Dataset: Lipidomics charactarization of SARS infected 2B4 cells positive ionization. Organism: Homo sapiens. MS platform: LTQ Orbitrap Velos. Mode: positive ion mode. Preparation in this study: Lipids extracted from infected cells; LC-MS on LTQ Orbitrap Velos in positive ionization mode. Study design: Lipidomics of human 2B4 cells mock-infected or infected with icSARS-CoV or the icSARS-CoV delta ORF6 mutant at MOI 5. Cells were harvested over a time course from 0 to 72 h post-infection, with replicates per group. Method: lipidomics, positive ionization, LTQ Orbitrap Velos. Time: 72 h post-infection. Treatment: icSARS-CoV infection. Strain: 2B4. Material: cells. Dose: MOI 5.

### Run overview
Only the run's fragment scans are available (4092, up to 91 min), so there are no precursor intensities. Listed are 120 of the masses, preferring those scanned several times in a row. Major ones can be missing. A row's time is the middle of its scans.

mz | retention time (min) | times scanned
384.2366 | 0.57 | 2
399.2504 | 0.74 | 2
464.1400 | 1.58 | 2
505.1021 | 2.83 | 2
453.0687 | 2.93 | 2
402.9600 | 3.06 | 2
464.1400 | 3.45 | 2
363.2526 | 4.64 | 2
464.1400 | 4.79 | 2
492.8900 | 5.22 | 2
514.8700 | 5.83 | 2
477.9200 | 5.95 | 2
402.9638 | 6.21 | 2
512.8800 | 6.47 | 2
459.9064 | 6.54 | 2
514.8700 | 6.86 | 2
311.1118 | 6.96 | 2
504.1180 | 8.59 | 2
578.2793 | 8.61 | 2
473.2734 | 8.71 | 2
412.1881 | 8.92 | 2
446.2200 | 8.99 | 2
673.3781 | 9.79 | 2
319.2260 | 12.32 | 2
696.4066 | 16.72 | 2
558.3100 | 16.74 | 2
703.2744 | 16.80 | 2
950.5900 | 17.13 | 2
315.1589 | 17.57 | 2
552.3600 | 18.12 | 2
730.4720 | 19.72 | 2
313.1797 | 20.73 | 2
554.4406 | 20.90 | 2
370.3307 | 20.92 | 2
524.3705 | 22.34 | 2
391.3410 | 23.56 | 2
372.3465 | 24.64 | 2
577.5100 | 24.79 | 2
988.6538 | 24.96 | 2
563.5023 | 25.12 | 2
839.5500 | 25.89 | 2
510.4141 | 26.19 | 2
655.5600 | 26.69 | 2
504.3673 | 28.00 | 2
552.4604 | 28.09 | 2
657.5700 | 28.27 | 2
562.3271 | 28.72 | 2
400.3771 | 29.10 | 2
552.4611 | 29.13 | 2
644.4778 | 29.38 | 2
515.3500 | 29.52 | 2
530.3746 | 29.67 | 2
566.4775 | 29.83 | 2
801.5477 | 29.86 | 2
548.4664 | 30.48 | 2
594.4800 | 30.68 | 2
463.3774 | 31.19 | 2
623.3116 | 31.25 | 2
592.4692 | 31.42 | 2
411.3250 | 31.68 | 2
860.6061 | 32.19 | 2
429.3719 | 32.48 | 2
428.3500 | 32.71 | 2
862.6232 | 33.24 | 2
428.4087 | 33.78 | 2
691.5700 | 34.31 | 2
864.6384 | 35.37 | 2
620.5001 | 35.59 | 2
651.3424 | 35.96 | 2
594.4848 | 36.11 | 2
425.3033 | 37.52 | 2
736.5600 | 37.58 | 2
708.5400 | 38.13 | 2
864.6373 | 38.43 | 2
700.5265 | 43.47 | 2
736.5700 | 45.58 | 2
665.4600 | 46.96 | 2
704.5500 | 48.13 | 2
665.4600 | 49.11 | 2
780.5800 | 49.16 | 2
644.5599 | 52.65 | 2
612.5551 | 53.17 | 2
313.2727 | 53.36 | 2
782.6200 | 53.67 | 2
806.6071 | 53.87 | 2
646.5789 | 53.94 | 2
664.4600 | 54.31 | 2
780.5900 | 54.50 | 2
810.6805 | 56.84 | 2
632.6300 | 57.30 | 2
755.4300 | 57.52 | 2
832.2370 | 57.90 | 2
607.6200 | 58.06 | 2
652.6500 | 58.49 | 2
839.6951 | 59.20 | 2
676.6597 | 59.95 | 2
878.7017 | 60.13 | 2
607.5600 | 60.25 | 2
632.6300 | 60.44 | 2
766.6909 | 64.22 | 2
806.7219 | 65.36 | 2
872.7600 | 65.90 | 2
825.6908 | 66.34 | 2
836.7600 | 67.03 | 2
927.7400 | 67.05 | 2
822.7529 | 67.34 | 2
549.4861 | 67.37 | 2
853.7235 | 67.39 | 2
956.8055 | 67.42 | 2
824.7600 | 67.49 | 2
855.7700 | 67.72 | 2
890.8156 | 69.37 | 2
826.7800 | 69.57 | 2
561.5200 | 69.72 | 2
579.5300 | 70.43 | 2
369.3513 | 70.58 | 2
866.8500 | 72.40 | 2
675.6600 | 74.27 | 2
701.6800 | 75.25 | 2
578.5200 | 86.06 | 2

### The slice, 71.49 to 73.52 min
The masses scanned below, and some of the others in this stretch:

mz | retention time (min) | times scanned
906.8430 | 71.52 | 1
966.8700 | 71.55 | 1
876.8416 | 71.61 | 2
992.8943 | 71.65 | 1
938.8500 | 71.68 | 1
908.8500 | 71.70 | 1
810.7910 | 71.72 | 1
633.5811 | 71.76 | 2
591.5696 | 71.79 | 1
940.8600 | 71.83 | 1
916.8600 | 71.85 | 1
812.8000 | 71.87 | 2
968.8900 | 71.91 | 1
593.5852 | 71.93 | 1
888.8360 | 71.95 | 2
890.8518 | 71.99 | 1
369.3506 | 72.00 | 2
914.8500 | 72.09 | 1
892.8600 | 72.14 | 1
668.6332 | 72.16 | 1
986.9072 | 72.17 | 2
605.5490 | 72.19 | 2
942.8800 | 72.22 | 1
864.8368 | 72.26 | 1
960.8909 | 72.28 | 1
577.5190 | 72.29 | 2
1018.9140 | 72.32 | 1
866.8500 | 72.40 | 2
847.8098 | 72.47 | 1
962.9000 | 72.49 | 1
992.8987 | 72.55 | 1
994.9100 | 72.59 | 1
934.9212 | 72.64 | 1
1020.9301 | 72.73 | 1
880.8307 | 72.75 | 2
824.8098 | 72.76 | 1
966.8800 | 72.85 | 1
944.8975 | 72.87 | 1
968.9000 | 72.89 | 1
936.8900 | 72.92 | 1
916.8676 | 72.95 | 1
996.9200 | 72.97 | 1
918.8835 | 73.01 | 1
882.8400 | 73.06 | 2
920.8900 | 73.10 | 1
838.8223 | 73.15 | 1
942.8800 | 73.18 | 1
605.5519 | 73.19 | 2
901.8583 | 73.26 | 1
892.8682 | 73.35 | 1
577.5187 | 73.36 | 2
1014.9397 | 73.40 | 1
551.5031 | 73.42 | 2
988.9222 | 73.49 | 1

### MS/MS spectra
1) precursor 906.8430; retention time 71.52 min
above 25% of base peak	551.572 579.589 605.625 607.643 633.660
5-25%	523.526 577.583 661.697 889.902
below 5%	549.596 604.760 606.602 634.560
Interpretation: Best ion formula, uncertain: C57H112NO6+. A better scan would help confirm this.

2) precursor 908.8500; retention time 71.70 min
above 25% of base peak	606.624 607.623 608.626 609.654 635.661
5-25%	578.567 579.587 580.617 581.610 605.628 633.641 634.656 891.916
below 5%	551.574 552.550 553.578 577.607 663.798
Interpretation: Best ion formula, uncertain: C57H112NO6+. The selected precursor is its M+2 isotope peak.

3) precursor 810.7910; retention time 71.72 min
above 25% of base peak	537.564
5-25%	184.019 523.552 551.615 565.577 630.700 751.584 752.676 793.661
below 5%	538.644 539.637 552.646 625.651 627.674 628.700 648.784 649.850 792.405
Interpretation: Best ion formula, uncertain: C51H104NO5+. A better scan would help confirm this.

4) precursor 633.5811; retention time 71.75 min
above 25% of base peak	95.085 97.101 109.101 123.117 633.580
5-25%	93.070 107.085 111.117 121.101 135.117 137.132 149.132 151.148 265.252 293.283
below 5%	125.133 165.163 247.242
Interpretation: Best ion formula, uncertain: C41H77O4+.

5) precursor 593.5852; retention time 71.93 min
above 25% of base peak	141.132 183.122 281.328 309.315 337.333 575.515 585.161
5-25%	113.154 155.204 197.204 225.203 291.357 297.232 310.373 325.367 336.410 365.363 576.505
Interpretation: Best ion formula, uncertain: C39H77O3+. Some main peaks are unassigned, so the spectrum may be mixed.

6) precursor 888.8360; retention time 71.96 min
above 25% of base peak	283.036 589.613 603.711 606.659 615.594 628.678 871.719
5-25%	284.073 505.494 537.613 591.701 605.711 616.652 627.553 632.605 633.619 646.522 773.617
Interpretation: Best ion formula, uncertain: C57H110NO5+.

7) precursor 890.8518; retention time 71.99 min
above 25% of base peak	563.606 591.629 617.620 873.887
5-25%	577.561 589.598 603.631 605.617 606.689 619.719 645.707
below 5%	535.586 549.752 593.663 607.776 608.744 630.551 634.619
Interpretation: Best ion formula, uncertain: C57H112NO5+.

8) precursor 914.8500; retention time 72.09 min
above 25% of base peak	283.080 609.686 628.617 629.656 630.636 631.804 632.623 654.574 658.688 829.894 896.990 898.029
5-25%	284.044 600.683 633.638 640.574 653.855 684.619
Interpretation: Best ion formula, uncertain: C59H112NO5+. Another ion of the same compound would help confirm this.

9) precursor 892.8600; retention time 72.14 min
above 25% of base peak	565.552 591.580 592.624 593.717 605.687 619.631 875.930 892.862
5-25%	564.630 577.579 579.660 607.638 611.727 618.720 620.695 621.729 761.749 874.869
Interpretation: Best ion formula, uncertain: C57H112NO5+. The selected precursor is its M+2 isotope peak.

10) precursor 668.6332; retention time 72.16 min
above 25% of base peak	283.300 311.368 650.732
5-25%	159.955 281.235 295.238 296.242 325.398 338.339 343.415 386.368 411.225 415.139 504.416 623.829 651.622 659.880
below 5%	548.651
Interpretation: Best ion formula, uncertain: C45H82NO2+. A better scan would help confirm this.

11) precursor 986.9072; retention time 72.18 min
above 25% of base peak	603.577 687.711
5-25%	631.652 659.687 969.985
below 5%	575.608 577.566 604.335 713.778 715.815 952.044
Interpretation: Composition C63H120NO6+; not identified further. A better scan would help confirm this.

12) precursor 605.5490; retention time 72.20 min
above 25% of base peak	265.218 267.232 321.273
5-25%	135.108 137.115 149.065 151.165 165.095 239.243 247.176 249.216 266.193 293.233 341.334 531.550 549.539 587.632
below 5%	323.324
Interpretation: Mass differences fit C2H2O3 to 531.550. Composition C39H73O4+; not identified further. A better scan would help confirm this.

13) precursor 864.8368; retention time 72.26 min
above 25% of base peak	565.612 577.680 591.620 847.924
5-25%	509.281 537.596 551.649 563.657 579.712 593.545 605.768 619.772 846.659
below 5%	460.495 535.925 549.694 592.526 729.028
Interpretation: Best ion formula, uncertain: C55H110NO5+.

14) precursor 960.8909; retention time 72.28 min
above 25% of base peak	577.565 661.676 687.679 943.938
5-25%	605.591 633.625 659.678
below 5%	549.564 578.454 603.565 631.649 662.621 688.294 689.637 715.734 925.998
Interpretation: Best ion formula, uncertain: C61H118NO6+. A better scan would help confirm this.

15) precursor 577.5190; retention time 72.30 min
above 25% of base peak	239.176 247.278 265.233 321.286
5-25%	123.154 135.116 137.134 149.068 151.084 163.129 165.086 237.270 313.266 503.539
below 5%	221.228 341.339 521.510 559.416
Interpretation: Composition C37H69O4+; not identified further. A better scan would help confirm this. Some main peaks are unassigned, so the spectrum may be mixed.

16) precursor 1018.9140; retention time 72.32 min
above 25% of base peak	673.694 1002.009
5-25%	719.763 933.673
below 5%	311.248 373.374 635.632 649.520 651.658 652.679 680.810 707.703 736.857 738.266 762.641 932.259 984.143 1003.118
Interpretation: Best ion formula, uncertain: C67H120NO5+. Another ion of the same compound would help confirm this.

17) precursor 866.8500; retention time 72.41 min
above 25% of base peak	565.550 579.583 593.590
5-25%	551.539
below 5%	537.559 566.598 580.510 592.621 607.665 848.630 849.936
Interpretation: Best ion formula, uncertain: C55H112NO5+. A better scan would help confirm this.

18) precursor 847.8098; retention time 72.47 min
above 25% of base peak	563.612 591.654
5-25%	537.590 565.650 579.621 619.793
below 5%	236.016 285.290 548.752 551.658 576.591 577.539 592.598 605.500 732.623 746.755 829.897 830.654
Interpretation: Best ion formula, uncertain: C55H107O5+. A better scan would help confirm this. Some main peaks are unassigned, so the spectrum may be mixed.

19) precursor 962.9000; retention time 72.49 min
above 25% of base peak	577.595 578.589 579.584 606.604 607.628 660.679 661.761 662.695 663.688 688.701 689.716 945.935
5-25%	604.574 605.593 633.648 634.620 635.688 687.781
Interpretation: Best ion formula, uncertain: C61H118NO6+. The selected precursor is its M+2 isotope peak.

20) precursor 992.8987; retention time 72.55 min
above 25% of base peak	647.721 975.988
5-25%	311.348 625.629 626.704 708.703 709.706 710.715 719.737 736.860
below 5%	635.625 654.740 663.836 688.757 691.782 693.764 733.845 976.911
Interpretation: Best ion formula, uncertain: C65H118NO5+. Another ion of the same compound would help confirm this.

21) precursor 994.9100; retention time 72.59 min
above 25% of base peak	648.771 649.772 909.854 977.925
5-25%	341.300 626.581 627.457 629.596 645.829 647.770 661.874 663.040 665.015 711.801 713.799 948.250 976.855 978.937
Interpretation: Best ion formula, uncertain: C65H120NO5+. Another ion of the same compound would help confirm this.

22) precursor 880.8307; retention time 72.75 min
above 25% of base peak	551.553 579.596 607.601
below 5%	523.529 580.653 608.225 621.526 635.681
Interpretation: Composition C55H110NO6+; not identified further. Class: Glycerolipids. A better scan would help confirm this.

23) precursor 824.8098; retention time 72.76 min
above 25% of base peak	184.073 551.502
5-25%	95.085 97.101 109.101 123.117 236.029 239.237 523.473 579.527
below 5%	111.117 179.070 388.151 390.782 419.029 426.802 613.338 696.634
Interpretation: Low-mass fragments fit 123.117 C9H15+, 109.101 C8H13+, 97.101 C7H13+, 95.085 C7H11+. No formula scored well. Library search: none.

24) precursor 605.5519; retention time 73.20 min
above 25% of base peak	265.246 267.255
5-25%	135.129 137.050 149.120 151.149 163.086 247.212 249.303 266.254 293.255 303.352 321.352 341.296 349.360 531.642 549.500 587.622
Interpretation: Composition C39H73O4+; not identified further. A better scan would help confirm this. Some main peaks are unassigned, so the spectrum may be mixed.

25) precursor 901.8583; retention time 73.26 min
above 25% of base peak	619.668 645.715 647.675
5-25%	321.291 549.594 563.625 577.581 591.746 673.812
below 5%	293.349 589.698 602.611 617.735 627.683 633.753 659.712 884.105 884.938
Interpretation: Best ion formula, uncertain: C59H113O5+. A better scan would help confirm this.

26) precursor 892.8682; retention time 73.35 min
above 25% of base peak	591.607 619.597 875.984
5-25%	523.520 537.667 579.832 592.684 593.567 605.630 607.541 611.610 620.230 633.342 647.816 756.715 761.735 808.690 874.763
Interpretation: Best ion formula, uncertain: C57H114NO5+.

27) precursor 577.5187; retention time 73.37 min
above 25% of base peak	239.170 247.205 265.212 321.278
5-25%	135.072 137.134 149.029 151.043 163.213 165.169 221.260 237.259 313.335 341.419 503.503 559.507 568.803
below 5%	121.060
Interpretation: Best ion formula, uncertain: C37H69O4+.

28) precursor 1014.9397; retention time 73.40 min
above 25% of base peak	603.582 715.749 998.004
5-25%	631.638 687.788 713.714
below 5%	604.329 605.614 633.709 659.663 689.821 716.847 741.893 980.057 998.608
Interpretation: Best ion formula, uncertain: C65H124NO6+.

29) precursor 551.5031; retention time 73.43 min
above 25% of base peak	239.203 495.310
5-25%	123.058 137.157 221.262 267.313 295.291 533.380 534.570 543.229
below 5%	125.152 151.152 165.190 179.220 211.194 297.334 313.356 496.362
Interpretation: Composition C35H67O4+; not identified further. A better scan would help confirm this.

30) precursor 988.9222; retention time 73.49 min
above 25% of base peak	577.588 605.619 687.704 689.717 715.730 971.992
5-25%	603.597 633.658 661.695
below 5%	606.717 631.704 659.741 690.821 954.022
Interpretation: Best ion formula, uncertain: C63H122NO6+. A better scan would help confirm this.

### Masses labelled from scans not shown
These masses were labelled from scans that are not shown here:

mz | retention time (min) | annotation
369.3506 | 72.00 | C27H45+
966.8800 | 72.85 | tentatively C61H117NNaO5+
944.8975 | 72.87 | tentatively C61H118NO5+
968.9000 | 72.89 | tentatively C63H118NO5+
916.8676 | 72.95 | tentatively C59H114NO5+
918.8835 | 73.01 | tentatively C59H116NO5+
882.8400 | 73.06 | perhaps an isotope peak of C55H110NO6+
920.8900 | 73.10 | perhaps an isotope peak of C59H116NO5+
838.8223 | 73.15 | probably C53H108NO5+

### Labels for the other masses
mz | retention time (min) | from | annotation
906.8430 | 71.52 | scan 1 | tentatively C57H112NO6+
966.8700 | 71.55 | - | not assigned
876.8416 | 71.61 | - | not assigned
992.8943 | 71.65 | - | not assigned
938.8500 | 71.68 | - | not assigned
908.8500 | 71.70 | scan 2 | perhaps an isotope peak of C57H112NO6+
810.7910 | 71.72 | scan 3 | tentatively C51H104NO5+
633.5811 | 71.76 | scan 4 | tentatively C41H77O4+
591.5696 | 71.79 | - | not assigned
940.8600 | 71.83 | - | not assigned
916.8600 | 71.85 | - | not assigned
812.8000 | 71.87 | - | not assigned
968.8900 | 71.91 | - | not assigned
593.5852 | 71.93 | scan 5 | tentatively C39H77O3+ (the spectrum may be mixed)
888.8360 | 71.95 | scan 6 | tentatively C57H110NO5+
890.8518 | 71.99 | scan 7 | tentatively C57H112NO5+
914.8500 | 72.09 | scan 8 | tentatively C59H112NO5+
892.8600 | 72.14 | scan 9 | perhaps an isotope peak of C57H112NO5+
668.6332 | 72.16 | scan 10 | tentatively C45H82NO2+
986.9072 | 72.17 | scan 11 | probably C63H120NO6+
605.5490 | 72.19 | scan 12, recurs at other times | probably C39H73O4+ (perhaps background, or a peak's tail)
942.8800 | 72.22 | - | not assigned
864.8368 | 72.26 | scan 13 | tentatively C55H110NO5+
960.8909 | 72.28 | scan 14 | tentatively C61H118NO6+
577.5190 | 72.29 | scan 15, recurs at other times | probably C37H69O4+ (the spectrum may be mixed) (perhaps background, or a peak's tail)
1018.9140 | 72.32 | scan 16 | tentatively C67H120NO5+
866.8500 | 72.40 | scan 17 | tentatively C55H112NO5+
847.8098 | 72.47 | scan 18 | tentatively C55H107O5+ (the spectrum may be mixed)
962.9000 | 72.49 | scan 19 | perhaps an isotope peak of C61H118NO6+
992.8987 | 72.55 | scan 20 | tentatively C65H118NO5+
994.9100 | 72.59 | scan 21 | tentatively C65H120NO5+
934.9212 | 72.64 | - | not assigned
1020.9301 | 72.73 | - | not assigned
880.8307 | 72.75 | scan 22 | probably C55H110NO6+
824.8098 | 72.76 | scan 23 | not assigned
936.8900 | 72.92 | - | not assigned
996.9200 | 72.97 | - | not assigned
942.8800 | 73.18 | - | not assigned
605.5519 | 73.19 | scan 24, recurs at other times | probably C39H73O4+ (the spectrum may be mixed) (perhaps background, or a peak's tail)
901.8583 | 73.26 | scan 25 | tentatively C59H113O5+
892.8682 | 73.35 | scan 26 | tentatively C57H114NO5+
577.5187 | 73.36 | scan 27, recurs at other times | tentatively C37H69O4+ (perhaps background, or a peak's tail)
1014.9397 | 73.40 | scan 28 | tentatively C65H124NO6+
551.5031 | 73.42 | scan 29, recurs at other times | probably C35H67O4+ (perhaps background, or a peak's tail)
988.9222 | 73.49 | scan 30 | tentatively C63H122NO6+